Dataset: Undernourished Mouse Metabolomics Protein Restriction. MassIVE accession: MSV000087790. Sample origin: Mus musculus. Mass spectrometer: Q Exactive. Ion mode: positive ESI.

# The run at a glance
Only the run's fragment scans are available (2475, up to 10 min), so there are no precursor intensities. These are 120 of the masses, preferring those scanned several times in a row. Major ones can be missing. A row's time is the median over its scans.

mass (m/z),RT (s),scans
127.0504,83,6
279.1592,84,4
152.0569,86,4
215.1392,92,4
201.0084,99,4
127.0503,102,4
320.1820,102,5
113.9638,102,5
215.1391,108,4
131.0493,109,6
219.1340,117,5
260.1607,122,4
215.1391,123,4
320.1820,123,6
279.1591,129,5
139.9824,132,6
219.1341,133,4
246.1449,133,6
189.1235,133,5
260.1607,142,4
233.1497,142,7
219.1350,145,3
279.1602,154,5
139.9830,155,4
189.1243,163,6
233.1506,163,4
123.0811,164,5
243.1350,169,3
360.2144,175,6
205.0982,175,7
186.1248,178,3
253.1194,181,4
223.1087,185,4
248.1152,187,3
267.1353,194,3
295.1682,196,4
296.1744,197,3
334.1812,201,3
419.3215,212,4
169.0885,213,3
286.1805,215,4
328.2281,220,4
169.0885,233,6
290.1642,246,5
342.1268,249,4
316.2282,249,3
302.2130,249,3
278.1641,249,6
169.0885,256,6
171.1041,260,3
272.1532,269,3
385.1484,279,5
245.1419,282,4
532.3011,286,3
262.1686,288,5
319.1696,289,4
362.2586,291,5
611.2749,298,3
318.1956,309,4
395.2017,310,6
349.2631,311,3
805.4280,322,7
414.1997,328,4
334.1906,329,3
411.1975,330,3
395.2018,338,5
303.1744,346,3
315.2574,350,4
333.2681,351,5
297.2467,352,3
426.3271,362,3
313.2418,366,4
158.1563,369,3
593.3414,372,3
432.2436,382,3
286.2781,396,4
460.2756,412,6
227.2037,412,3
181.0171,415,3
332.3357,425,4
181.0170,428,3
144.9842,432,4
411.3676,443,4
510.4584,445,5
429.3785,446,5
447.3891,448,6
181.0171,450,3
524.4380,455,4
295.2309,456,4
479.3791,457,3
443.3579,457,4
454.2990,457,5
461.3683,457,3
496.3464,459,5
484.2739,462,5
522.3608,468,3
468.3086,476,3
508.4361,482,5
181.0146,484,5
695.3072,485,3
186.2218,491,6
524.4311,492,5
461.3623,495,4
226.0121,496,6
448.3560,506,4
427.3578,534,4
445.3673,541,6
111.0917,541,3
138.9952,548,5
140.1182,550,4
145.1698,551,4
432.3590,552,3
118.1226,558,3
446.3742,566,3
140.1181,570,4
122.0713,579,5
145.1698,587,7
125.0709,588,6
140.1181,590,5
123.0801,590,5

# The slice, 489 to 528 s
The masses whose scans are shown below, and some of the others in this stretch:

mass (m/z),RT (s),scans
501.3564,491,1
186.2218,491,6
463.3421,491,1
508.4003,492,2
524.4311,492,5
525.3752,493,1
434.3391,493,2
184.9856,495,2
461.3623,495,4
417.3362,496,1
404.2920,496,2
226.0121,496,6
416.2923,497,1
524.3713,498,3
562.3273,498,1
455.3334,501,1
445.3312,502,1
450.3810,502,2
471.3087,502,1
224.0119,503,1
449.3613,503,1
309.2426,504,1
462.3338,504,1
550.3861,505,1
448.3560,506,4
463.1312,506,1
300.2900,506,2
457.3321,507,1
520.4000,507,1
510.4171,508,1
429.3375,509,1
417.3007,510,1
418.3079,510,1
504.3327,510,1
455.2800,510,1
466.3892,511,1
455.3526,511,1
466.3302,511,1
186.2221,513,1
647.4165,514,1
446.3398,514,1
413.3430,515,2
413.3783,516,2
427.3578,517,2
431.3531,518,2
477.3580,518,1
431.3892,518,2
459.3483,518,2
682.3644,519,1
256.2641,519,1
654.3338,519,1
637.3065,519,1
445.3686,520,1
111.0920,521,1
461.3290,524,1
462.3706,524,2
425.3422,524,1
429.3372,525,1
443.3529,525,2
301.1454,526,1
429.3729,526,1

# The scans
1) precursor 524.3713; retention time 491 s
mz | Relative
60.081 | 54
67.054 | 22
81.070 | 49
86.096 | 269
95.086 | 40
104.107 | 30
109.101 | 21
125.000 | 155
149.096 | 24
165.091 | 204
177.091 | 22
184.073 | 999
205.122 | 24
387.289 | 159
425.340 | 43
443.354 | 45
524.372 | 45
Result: [M+H]+ of LPC 18:0, C26H54NO7P (rule-based lipid annotation).
Peaks: 524.372 C26H55NO7P+ precursor | 425.340 C22H50O5P+ | 387.289 C25H39O3+ | 184.073 C5H15NO4P+ | 165.091 C10H13O2+ | 125.000 C2H6O4P+ | 86.096 C5H12N+ | 81.070 C6H9+ | 60.081 C3H10N+

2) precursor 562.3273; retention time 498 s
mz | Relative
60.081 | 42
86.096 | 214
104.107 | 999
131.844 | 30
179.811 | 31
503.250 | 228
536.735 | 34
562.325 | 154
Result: Comes out with scan 1, and together they fit one molecule, C26H54NO7P, as [M+H]+ there and [M+K]+ here. A weak lead: LPC 18:0, C26H54NO7P, [M+K]+. (p = 0.56).
Peaks: 562.325 C26H54KNO7P+ precursor | 503.250 C23H45KO7P+ | 104.107 C5H14NO+ | 86.096 C5H12N+ | 60.081 C3H10N+

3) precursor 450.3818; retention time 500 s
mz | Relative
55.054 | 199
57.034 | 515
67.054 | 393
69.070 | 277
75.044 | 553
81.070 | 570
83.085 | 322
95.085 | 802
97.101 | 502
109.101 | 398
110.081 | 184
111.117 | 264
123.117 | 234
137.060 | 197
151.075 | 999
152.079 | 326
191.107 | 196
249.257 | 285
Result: Likely formula C24H48O6 ([M+NH4]+, ion C24H52NO6+). A better scan would help confirm this. (p = 0.88).
Peaks: 191.107 C12H15O2+ | 151.075 C9H11O2+ | 137.060 C8H9O2+ | 123.117 C9H15+ | 111.117 C8H15+ | 109.101 C8H13+ | 97.101 C7H13+ | 95.085 C7H11+ | 83.085 C6H11+ | 81.070 C6H9+ | 75.044 C3H7O2+ | 69.070 C5H9+ | 67.054 C5H7+ | 57.034 C3H5O+ | 55.054 C4H7+

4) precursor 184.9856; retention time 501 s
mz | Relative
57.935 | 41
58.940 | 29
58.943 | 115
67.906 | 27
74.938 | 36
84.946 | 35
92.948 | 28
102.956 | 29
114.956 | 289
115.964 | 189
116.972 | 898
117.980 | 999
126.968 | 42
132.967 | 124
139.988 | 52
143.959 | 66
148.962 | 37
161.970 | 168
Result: Likely inorganic or metal-containing ion. (p = 0.80)

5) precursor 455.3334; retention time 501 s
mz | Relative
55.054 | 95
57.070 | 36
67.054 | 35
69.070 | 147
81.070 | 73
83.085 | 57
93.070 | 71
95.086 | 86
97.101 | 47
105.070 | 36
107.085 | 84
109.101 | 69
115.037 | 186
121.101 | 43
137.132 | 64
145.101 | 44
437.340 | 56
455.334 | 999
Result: Appears at about the same time as scan 3, and together they fit one molecule, C24H48O6, as [M+NH4]+ there and [M+Na]+ here. From this scan alone: Low-mass fragments fit 145.101 C11H13+, 121.101 C9H13+, 109.101 C8H13+, 107.085 C8H11+, 105.070 C8H9+, 97.101 C7H13+, 95.086 C7H11+, 93.070 C7H9+, 83.085 C6H11+, 81.070 C6H9+, 69.070 C5H9+, 67.054 C5H7+, 57.070 C4H9+, 55.054 C4H7+.

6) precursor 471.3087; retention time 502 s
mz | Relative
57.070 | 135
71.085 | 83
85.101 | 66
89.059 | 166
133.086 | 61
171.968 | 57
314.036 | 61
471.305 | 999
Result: Elutes with scan 3, and the two masses fit one molecule, C24H48O6, as [M+NH4]+ there and [M+K]+ here. The ion is then C24H48KO6+.
Peaks: 471.305 C24H48KO6+ precursor | 85.101 C6H13+ | 71.085 C5H11+ | 57.070 C4H9+

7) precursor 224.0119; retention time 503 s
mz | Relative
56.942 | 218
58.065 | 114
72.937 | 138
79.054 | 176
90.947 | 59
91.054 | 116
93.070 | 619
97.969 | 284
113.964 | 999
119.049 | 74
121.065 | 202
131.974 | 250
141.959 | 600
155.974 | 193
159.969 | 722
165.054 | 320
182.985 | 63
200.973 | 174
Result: Likely inorganic or metal-containing ion. (p = 0.80)

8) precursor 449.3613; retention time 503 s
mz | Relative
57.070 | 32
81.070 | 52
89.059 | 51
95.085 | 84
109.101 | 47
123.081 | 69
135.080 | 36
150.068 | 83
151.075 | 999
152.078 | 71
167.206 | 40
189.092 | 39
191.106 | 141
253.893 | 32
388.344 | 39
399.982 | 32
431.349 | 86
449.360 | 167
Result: Likely formula C28H48O4 ([M+H]+, ion C28H49O4+). A better scan would help confirm this. (p = 0.86).
Peaks: 449.360 C28H49O4+ precursor | 431.349 C28H47O3+ | 191.106 C12H15O2+ | 151.075 C9H11O2+ | 123.081 C8H11O+ | 109.101 C8H13+ | 95.085 C7H11+ | 81.070 C6H9+

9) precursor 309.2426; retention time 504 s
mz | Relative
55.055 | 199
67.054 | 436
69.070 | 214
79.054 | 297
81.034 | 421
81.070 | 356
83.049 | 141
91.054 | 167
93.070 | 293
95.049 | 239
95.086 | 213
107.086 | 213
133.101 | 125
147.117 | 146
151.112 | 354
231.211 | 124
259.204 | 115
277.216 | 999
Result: A weak lead: FA 18:3;O methyl ester, C19H32O3, [M+H]+. (p = 0.61).
Peaks: 277.216 C18H29O2+ | 259.204 C18H27O+ | 231.211 C17H27+ | 151.112 C10H15O+ | 147.117 C11H15+ | 133.101 C10H13+ | 107.086 C8H11+ | 95.086 C7H11+ | 95.049 C6H7O+ | 93.070 C7H9+ | 91.054 C7H7+ | 83.049 C5H7O+ | 81.070 C6H9+ | 81.034 C5H5O+ | 79.054 C6H7+ | 69.070 C5H9+ | 67.054 C5H7+ | 55.055 C4H7+

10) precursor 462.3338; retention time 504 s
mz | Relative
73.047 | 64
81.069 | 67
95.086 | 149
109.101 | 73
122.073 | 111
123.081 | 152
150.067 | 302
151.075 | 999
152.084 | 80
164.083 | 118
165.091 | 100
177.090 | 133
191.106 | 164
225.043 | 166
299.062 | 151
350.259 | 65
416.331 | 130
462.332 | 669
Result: Likely siloxane background ion. A better scan would help confirm this. (p = 0.93)

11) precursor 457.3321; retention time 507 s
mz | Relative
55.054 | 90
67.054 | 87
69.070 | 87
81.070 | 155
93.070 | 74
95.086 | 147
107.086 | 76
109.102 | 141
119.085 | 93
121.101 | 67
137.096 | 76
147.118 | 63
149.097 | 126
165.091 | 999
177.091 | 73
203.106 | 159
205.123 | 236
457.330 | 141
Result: [M+H]+ of C29H44O4; a weak lead is CC(=CCCC(C)=CCCC1(C)CCc2c(C)c(O)c(C)c(C)c2O1)CCC=C(CO)CO or something close to it. (p = 0.50).
Peaks: 457.330 C29H45O4+ precursor | 205.123 C13H17O2+ | 203.106 C13H15O2+ | 177.091 C11H13O2+ | 165.091 C10H13O2+ | 149.097 C10H13O+ | 147.118 C11H15+ | 137.096 C9H13O+ | 121.101 C9H13+ | 119.085 C9H11+ | 109.102 C8H13+ | 107.086 C8H11+ | 95.086 C7H11+ | 93.070 C7H9+ | 81.070 C6H9+ | 69.070 C5H9+ | 67.054 C5H7+ | 55.054 C4H7+
Ranked candidates for C29H44O4 [M+H]+: CC(=CCCC(C)=CCCC1(C)CCc2c(C)c(O)c(C)c(C)c2O1)CCC=C(CO)CO, p=0.15 | CC(=CCCC1(C)CCc2c(C)c(O)c(C)c(C)c2O1)CCC=C(C)CCCC(C)C(=O)O (in silico), p=0.05 | none of these, p=0.80

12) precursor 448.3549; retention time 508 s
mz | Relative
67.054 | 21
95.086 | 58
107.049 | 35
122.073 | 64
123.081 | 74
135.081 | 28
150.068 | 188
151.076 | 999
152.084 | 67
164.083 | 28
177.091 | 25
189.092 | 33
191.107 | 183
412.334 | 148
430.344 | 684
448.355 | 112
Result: Mass differences fit H2O to 430.344, 2 H2O to 412.334. Formula candidates: C26H46N3O3+, score 0.87. Top candidate: [M+H]+ of C26H45N3O3. If C26H46N3O3+: assigned ions: 430.344 C26H44N3O2+, 412.334 C26H42N3O+, 191.107 C12H15O2+, 151.076 C9H11O2+, 123.081 C8H11O+, 95.086 C7H11+.

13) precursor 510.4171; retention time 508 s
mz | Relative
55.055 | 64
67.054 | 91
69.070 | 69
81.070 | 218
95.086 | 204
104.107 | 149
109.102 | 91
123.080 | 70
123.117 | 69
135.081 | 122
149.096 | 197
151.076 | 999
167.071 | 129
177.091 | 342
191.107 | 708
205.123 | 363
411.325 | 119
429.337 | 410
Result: Best ion formula, uncertain: C30H56NO5+. (p = 0.74).
Peaks: 429.337 C28H45O3+ | 411.325 C28H43O2+ | 205.123 C13H17O2+ | 191.107 C12H15O2+ | 177.091 C11H13O2+ | 167.071 C9H11O3+ | 151.076 C9H11O2+ | 149.096 C10H13O+ | 135.081 C9H11O+ | 123.117 C9H15+ | 123.080 C8H11O+ | 109.102 C8H13+ | 95.086 C7H11+ | 81.070 C6H9+ | 69.070 C5H9+ | 67.054 C5H7+ | 55.055 C4H7+

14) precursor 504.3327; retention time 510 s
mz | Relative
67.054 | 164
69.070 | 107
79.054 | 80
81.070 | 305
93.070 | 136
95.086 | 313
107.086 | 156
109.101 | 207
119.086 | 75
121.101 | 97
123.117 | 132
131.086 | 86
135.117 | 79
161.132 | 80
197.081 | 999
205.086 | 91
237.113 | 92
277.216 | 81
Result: Likely formula C29H42O6 ([M+NH4]+, ion C29H46NO6+). (p = 0.85).
Peaks: 277.216 C18H29O2+ | 237.113 C13H17O4+ | 205.086 C12H13O3+ | 197.081 C10H13O4+ | 161.132 C12H17+ | 135.117 C10H15+ | 131.086 C10H11+ | 123.117 C9H15+ | 121.101 C9H13+ | 119.086 C9H11+ | 109.101 C8H13+ | 107.086 C8H11+ | 95.086 C7H11+ | 93.070 C7H9+ | 81.070 C6H9+ | 79.054 C6H7+ | 69.070 C5H9+ | 67.054 C5H7+

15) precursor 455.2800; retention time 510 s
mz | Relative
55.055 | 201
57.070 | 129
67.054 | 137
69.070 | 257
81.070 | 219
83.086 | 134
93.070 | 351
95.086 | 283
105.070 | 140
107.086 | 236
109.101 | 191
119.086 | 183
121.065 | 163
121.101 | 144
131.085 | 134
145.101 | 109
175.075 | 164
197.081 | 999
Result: Best ion formula, uncertain: C28H39O5+. The call may need more than this one scan. (p = 0.60).
Peaks: 197.081 C10H13O4+ | 175.075 C11H11O2+ | 145.101 C11H13+ | 131.085 C10H11+ | 121.101 C9H13+ | 121.065 C8H9O+ | 119.086 C9H11+ | 109.101 C8H13+ | 107.086 C8H11+ | 105.070 C8H9+ | 95.086 C7H11+ | 93.070 C7H9+ | 83.086 C6H11+ | 81.070 C6H9+ | 69.070 C5H9+ | 67.054 C5H7+ | 57.070 C4H9+ | 55.055 C4H7+

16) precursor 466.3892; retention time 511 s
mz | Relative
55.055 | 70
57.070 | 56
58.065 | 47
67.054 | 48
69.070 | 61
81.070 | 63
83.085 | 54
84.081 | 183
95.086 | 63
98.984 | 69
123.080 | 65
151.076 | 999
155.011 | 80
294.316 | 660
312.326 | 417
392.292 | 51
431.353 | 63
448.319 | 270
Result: Formula candidates: C28H52NO4+, score 0.55. If C28H52NO4+: fragment formulas: 431.353 C28H47O3+, 312.326 C20H42NO+, 294.316 C20H40N+, 151.076 C9H11O2+, 123.080 C8H11O+, 95.086 C7H11+, 84.081 C5H10N+, 83.085 C6H11+, 81.070 C6H9+, 69.070 C5H9+, 67.054 C5H7+, 58.065 C3H8N+, 57.070 C4H9+, 55.055 C4H7+.

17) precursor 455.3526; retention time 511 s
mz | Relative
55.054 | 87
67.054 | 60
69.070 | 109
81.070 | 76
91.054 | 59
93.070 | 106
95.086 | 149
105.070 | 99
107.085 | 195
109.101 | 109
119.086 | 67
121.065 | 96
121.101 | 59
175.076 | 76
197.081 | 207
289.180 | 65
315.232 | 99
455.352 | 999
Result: Ion formula C30H47O3+; adduct and structure open. (p = 1.00).
Peaks: 455.352 C30H47O3+ precursor | 315.232 C21H31O2+ | 289.180 C18H25O3+ | 175.076 C11H11O2+ | 121.101 C9H13+ | 121.065 C8H9O+ | 119.086 C9H11+ | 109.101 C8H13+ | 107.085 C8H11+ | 105.070 C8H9+ | 95.086 C7H11+ | 93.070 C7H9+ | 91.054 C7H7+ | 81.070 C6H9+ | 69.070 C5H9+ | 67.054 C5H7+ | 55.054 C4H7+

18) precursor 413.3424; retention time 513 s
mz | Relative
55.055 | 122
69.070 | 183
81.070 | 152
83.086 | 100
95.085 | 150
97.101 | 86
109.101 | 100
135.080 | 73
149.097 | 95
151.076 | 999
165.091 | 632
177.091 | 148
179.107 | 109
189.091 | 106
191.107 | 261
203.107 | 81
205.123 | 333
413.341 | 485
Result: [M+H]+ of C28H44O2; a weak lead is CC(C)=CCCC(C)CCCC(C)=CCCC1(C)CCc2cc(O)c(C)c(C)c2O1 or something close to it. (p = 0.52). Likely class: Prenol lipids.
Peaks: 413.341 C28H45O2+ precursor | 205.123 C13H17O2+ | 203.107 C13H15O2+ | 191.107 C12H15O2+ | 189.091 C12H13O2+ | 179.107 C11H15O2+ | 177.091 C11H13O2+ | 165.091 C10H13O2+ | 151.076 C9H11O2+ | 149.097 C10H13O+ | 135.080 C9H11O+ | 109.101 C8H13+ | 97.101 C7H13+ | 95.085 C7H11+ | 83.086 C6H11+ | 81.070 C6H9+ | 69.070 C5H9+ | 55.055 C4H7+
Ranked candidates for C28H44O2 [M+H]+: CC(C)=CCCC(C)CCCC(C)=CCCC1(C)CCc2cc(O)c(C)c(C)c2O1, p=0.37 | CC(=CCCC1(C)CCc2c(C)c(O)cc(C)c2O1)CCC=C(C)CCCC(C)C, p=0.20 | C=CC(C(C)CCC=C(C)CCCC(C)C)C1(C)CCc2c(C)c(O)cc(C)c2O1, p=0.03 | none of these, p=0.40

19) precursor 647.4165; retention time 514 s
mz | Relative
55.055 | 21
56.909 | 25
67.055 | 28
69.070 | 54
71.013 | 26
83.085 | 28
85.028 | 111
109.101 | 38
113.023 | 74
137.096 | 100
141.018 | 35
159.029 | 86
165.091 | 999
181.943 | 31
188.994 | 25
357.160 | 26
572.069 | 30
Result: Low-mass fragments fit 113.023 C5H5O3+, 85.028 C4H5O2+, 69.070 C5H9+. Formula candidates: C37H59O9+, score 0.26.

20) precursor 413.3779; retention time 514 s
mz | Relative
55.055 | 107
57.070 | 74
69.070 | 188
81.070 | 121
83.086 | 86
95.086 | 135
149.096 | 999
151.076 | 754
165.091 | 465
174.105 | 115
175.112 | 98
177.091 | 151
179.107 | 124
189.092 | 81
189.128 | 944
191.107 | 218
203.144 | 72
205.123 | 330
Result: [M+H-H2O]+ of C29H50O2; a weak lead is alpha-Tocopherol, Cc1c(C)c2c(c(C)c1O)CCC(C)(CCCC(C)CCCC(C)CCCC(C)C)O2 or something close to it. (p = 0.53).
Peaks: 203.144 C14H19O+ | 189.128 C13H17O+ | 175.112 C12H15O+ | 149.096 C10H13O+ | 95.086 C7H11+ | 83.086 C6H11+ | 81.070 C6H9+ | 69.070 C5H9+ | 57.070 C4H9+ | 55.055 C4H7+

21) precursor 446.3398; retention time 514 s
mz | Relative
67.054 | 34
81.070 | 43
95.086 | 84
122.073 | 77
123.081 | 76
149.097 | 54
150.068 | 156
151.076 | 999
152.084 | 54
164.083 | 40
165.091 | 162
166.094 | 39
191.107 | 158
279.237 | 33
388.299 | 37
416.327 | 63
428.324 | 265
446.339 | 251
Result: Low-mass fragments fit 149.097 C10H13O+, 95.086 C7H11+.

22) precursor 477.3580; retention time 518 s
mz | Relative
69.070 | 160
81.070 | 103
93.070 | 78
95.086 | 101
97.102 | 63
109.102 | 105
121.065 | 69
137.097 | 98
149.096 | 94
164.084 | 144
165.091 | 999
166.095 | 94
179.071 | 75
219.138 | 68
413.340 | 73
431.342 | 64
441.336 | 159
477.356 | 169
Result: Likely formula C29H48O5 ([M+H]+, ion C29H49O5+). (p = 0.81). Likely class: Prenol lipids.
Peaks: 477.356 C29H49O5+ precursor | 441.336 C29H45O3+ | 413.340 C28H45O2+ | 219.138 C14H19O2+ | 179.071 C10H11O3+ | 165.091 C10H13O2+ | 149.096 C10H13O+ | 137.097 C9H13O+ | 121.065 C8H9O+ | 109.102 C8H13+ | 97.102 C7H13+ | 95.086 C7H11+ | 93.070 C7H9+ | 81.070 C6H9+ | 69.070 C5H9+

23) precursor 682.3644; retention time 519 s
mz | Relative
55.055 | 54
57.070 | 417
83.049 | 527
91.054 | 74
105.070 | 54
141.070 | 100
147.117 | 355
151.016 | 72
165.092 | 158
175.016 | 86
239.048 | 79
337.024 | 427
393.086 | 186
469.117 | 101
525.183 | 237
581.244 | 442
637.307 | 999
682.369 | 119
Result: Mass differences fit C2H7N to 637.307. Low-mass fragments fit 147.117 C11H15+, 141.070 C11H9+, 105.070 C8H9+, 91.054 C7H7+, 57.070 C4H9+, 55.055 C4H7+.

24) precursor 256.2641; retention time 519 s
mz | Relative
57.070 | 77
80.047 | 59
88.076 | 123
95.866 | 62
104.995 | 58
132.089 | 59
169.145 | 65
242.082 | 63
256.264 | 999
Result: Likely formula C16H33NO ([M+H]+, ion C16H34NO+).

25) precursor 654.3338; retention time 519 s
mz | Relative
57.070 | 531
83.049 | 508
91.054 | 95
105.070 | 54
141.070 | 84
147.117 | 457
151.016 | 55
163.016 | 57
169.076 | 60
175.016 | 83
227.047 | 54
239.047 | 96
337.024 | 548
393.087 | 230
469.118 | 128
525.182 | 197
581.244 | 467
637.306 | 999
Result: Tentatively CC(C)(C)c1ccc(OP2(=O)OCC3(CO2)COP(=O)(Oc2ccc(C(C)(C)C)cc2C(C)(C)C)OC3)c(C(C)(C)C)c1 (C33H50O8P2, [M+NH4]+). (p = 0.51).
Peaks: 637.306 C33H51O8P2+ | 581.244 C29H43O8P2+ | 525.182 C25H35O8P2+ | 469.118 C21H27O8P2+ | 393.087 C15H23O8P2+ | 227.047 C10H12O4P+ | 175.016 C6H8O4P+ | 163.016 C5H8O4P+ | 151.016 C4H8O4P+ | 147.117 C11H15+ | 141.070 C11H9+ | 105.070 C8H9+ | 91.054 C7H7+ | 83.049 C5H7O+ | 57.070 C4H9+
Ranked candidates for C33H50O8P2 [M+NH4]+: CC(C)(C)c1ccc(OP2(=O)OCC3(CO2)COP(=O)(Oc2ccc(C(C)(C)C)cc2C(C)(C)C)OC3)c(C(C)(C)C)c1, p=0.51 | none of these, p=0.49

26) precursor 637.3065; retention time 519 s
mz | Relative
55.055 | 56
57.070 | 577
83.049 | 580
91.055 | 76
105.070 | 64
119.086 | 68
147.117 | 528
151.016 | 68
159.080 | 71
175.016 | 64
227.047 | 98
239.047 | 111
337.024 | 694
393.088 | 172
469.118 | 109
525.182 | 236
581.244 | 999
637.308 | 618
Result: Appears at about the same time as scan 25, and the two masses fit one molecule, C33H50O8P2, as [M+NH4]+ there and [M+H]+ here. That would make the ion C33H51O8P2+.
Peaks: 637.308 C33H51O8P2+ precursor | 581.244 C29H43O8P2+ | 525.182 C25H35O8P2+ | 469.118 C21H27O8P2+ | 393.088 C15H23O8P2+ | 227.047 C10H12O4P+ | 175.016 C6H8O4P+ | 159.080 C11H11O+ | 151.016 C4H8O4P+ | 147.117 C11H15+ | 119.086 C9H11+ | 105.070 C8H9+ | 91.055 C7H7+ | 83.049 C5H7O+ | 57.070 C4H9+ | 55.055 C4H7+

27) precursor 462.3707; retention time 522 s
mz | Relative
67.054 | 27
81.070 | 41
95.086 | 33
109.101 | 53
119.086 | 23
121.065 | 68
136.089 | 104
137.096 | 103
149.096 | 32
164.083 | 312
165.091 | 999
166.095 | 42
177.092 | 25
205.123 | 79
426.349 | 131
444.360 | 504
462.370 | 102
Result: Mass differences fit H2O to 444.360, 2 H2O to 426.349. Formula candidates: C27H48N3O3+, score 0.67; C25H53NO4P+, score 0.28. Top candidate: [M+H]+ of C27H47N3O3. If C27H48N3O3+: fragment formulas: 444.360 C27H46N3O2+, 426.349 C27H44N3O+, 205.123 C13H17O2+, 165.091 C10H13O2+, 137.096 C9H13O+, 121.065 C8H9O+, 109.101 C8H13+, 81.070 C6H9+.

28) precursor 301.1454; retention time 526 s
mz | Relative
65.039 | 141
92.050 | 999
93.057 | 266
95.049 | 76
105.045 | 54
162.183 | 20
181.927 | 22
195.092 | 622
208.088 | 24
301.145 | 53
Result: Tentatively N'-anilino-N-phenyliminobenzenecarboximidamide, c1ccc(N=NC(=NNc2ccccc2)c2ccccc2)cc1 (C19H16N4, [M+H]+). (p = 0.67).
Peaks: 301.145 C19H17N4+ precursor | 195.092 C13H11N2+ | 105.045 C6H5N2+ | 92.050 C6H6N+ | 65.039 C5H5+
Ranked candidates: N'-anilino-N-phenyliminobenzenecarboximidamide, c1ccc(N=NC(=NNc2ccccc2)c2ccccc2)cc1 as [M+H]+, p=0.67 | 2,3,5-triphenyl-3,4-diaza-2-azonia-1-azanidacyclopent-4-ene, c1ccc(C2=NN(c3ccccc3)[NH+](c3ccccc3)[N-]2)cc1 as [M+H]+, p=0.06 | 2,3,4-triphenyl-1H-tetrazol-4-ium, C1=[N+](c2ccccc2)N(c2ccccc2)N(c2ccccc2)N1 as [M+H]+, p=0.04 | (2-methyl-4-phenyldiazenylphenyl)-phenyldiazene, Cc1cc(N=Nc2ccccc2)ccc1N=Nc1ccccc1 as [M+H]+, p=0.03 | none of these, p=0.20

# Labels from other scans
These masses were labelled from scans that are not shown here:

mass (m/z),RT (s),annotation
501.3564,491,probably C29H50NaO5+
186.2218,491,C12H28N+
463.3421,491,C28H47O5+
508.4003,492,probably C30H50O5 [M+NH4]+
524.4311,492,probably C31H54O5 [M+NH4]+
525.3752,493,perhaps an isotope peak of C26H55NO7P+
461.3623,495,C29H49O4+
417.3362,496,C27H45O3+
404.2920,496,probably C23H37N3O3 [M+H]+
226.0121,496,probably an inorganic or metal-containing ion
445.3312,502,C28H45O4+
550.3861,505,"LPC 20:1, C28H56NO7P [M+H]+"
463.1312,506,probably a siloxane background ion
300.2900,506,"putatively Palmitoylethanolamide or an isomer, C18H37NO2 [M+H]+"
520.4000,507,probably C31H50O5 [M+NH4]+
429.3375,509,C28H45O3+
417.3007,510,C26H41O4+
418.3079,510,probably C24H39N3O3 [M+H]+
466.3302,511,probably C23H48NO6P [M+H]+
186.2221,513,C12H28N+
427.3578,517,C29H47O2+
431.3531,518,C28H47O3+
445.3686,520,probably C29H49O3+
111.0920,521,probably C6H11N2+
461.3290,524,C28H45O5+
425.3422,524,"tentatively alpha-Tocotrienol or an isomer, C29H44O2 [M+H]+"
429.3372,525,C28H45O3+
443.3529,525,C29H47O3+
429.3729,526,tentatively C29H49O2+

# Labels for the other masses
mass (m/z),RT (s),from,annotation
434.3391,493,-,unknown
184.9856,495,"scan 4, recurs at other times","probably an inorganic or metal-containing ion (perhaps background, or a peak's tail)"
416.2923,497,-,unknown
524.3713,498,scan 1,"LPC 18:0, C26H54NO7P [M+H]+"
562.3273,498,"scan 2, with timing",probably [M+K]+ of the molecule that gives 524.3713 (LPC 18:0)
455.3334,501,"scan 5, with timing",probably [M+Na]+ of the molecule that gives 450.3810 (C24H48O6)
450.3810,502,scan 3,probably C24H48O6 [M+NH4]+
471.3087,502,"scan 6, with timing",probably [M+K]+ of the molecule that gives 450.3810 (C24H48O6)
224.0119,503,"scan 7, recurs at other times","probably an inorganic or metal-containing ion (perhaps background, or a peak's tail)"
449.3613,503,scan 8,probably C28H48O4 [M+H]+
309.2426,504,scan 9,"tentatively FA 18:3;O methyl ester, C19H32O3 [M+H]+"
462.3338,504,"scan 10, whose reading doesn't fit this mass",unknown
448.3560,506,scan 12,unknown
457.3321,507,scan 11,"tentatively CC(=CCCC(C)=CCCC1(C)CCc2c(C)c(O)c(C)c(C)c2O1)CCC=C(CO)CO or an isomer, C29H44O4 [M+H]+"
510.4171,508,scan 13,tentatively C30H56NO5+
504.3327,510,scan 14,probably C29H42O6 [M+NH4]+
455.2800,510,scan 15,tentatively C28H39O5+
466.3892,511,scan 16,unknown
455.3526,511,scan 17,C30H47O3+
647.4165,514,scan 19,unknown
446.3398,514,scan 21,unknown
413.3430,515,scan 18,"tentatively CC(C)=CCCC(C)CCCC(C)=CCCC1(C)CCc2cc(O)c(C)c(C)c2O1 or an isomer, C28H44O2 [M+H]+"
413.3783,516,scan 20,"tentatively alpha-Tocopherol or an isomer, C29H50O2 [M+H-H2O]+"
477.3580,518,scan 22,probably C29H48O5 [M+H]+
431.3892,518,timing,probably [M+H]+ of the molecule that gives 413.3783 (tentatively alpha-Tocopherol or an isomer)
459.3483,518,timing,probably [M+H-H2O]+ of the molecule that gives 477.3580 (C29H48O5)
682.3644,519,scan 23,unknown
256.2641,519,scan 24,probably C16H33NO [M+H]+
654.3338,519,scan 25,"tentatively CC(C)(C)c1ccc(OP2(=O)OCC3(CO2)COP(=O)(Oc2ccc(C(C)(C)C)cc2C(C)(C)C)OC3)c(C(C)(C)C)c1, C33H50O8P2 [M+NH4]+, usually a lab contaminant"
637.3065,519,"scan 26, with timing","probably [M+H]+ of the molecule that gives 654.3338 (C33H50O8P2), usually a lab contaminant"
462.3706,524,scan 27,unknown
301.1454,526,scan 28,"tentatively N'-anilino-N-phenyliminobenzenecarboximidamide, C19H16N4 [M+H]+"

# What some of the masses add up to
- At 498 s, 2 masses probably come from one molecule, LPC 18:0 (C26H54NO7P): 524.3713 [M+H]+ and 562.3273 [M+K]+.
- At 502 s, 3 masses probably come from one molecule, C24H48O6: 450.3810 [M+NH4]+, 455.3334 [M+Na]+ and 471.3087 [M+K]+.
- At 516 s, 2 masses probably come from one molecule, tentatively alpha-Tocopherol or an isomer (C29H50O2): 413.3783 [M+H-H2O]+ and 431.3892 [M+H]+.
- At 518 s, 2 masses probably come from one molecule, C29H48O5: 477.3580 [M+H]+ and 459.3483 [M+H-H2O]+.
- At 519 s, 2 masses probably come from one molecule, tentatively CC(C)(C)c1ccc(OP2(=O)OCC3(CO2)COP(=O)(Oc2ccc(C(C)(C)C)cc2C(C)(C)C)OC3)c(C(C)(C)C)c1 (C33H50O8P2), usually a lab contaminant: 654.3338 [M+NH4]+ and 637.3065 [M+H]+.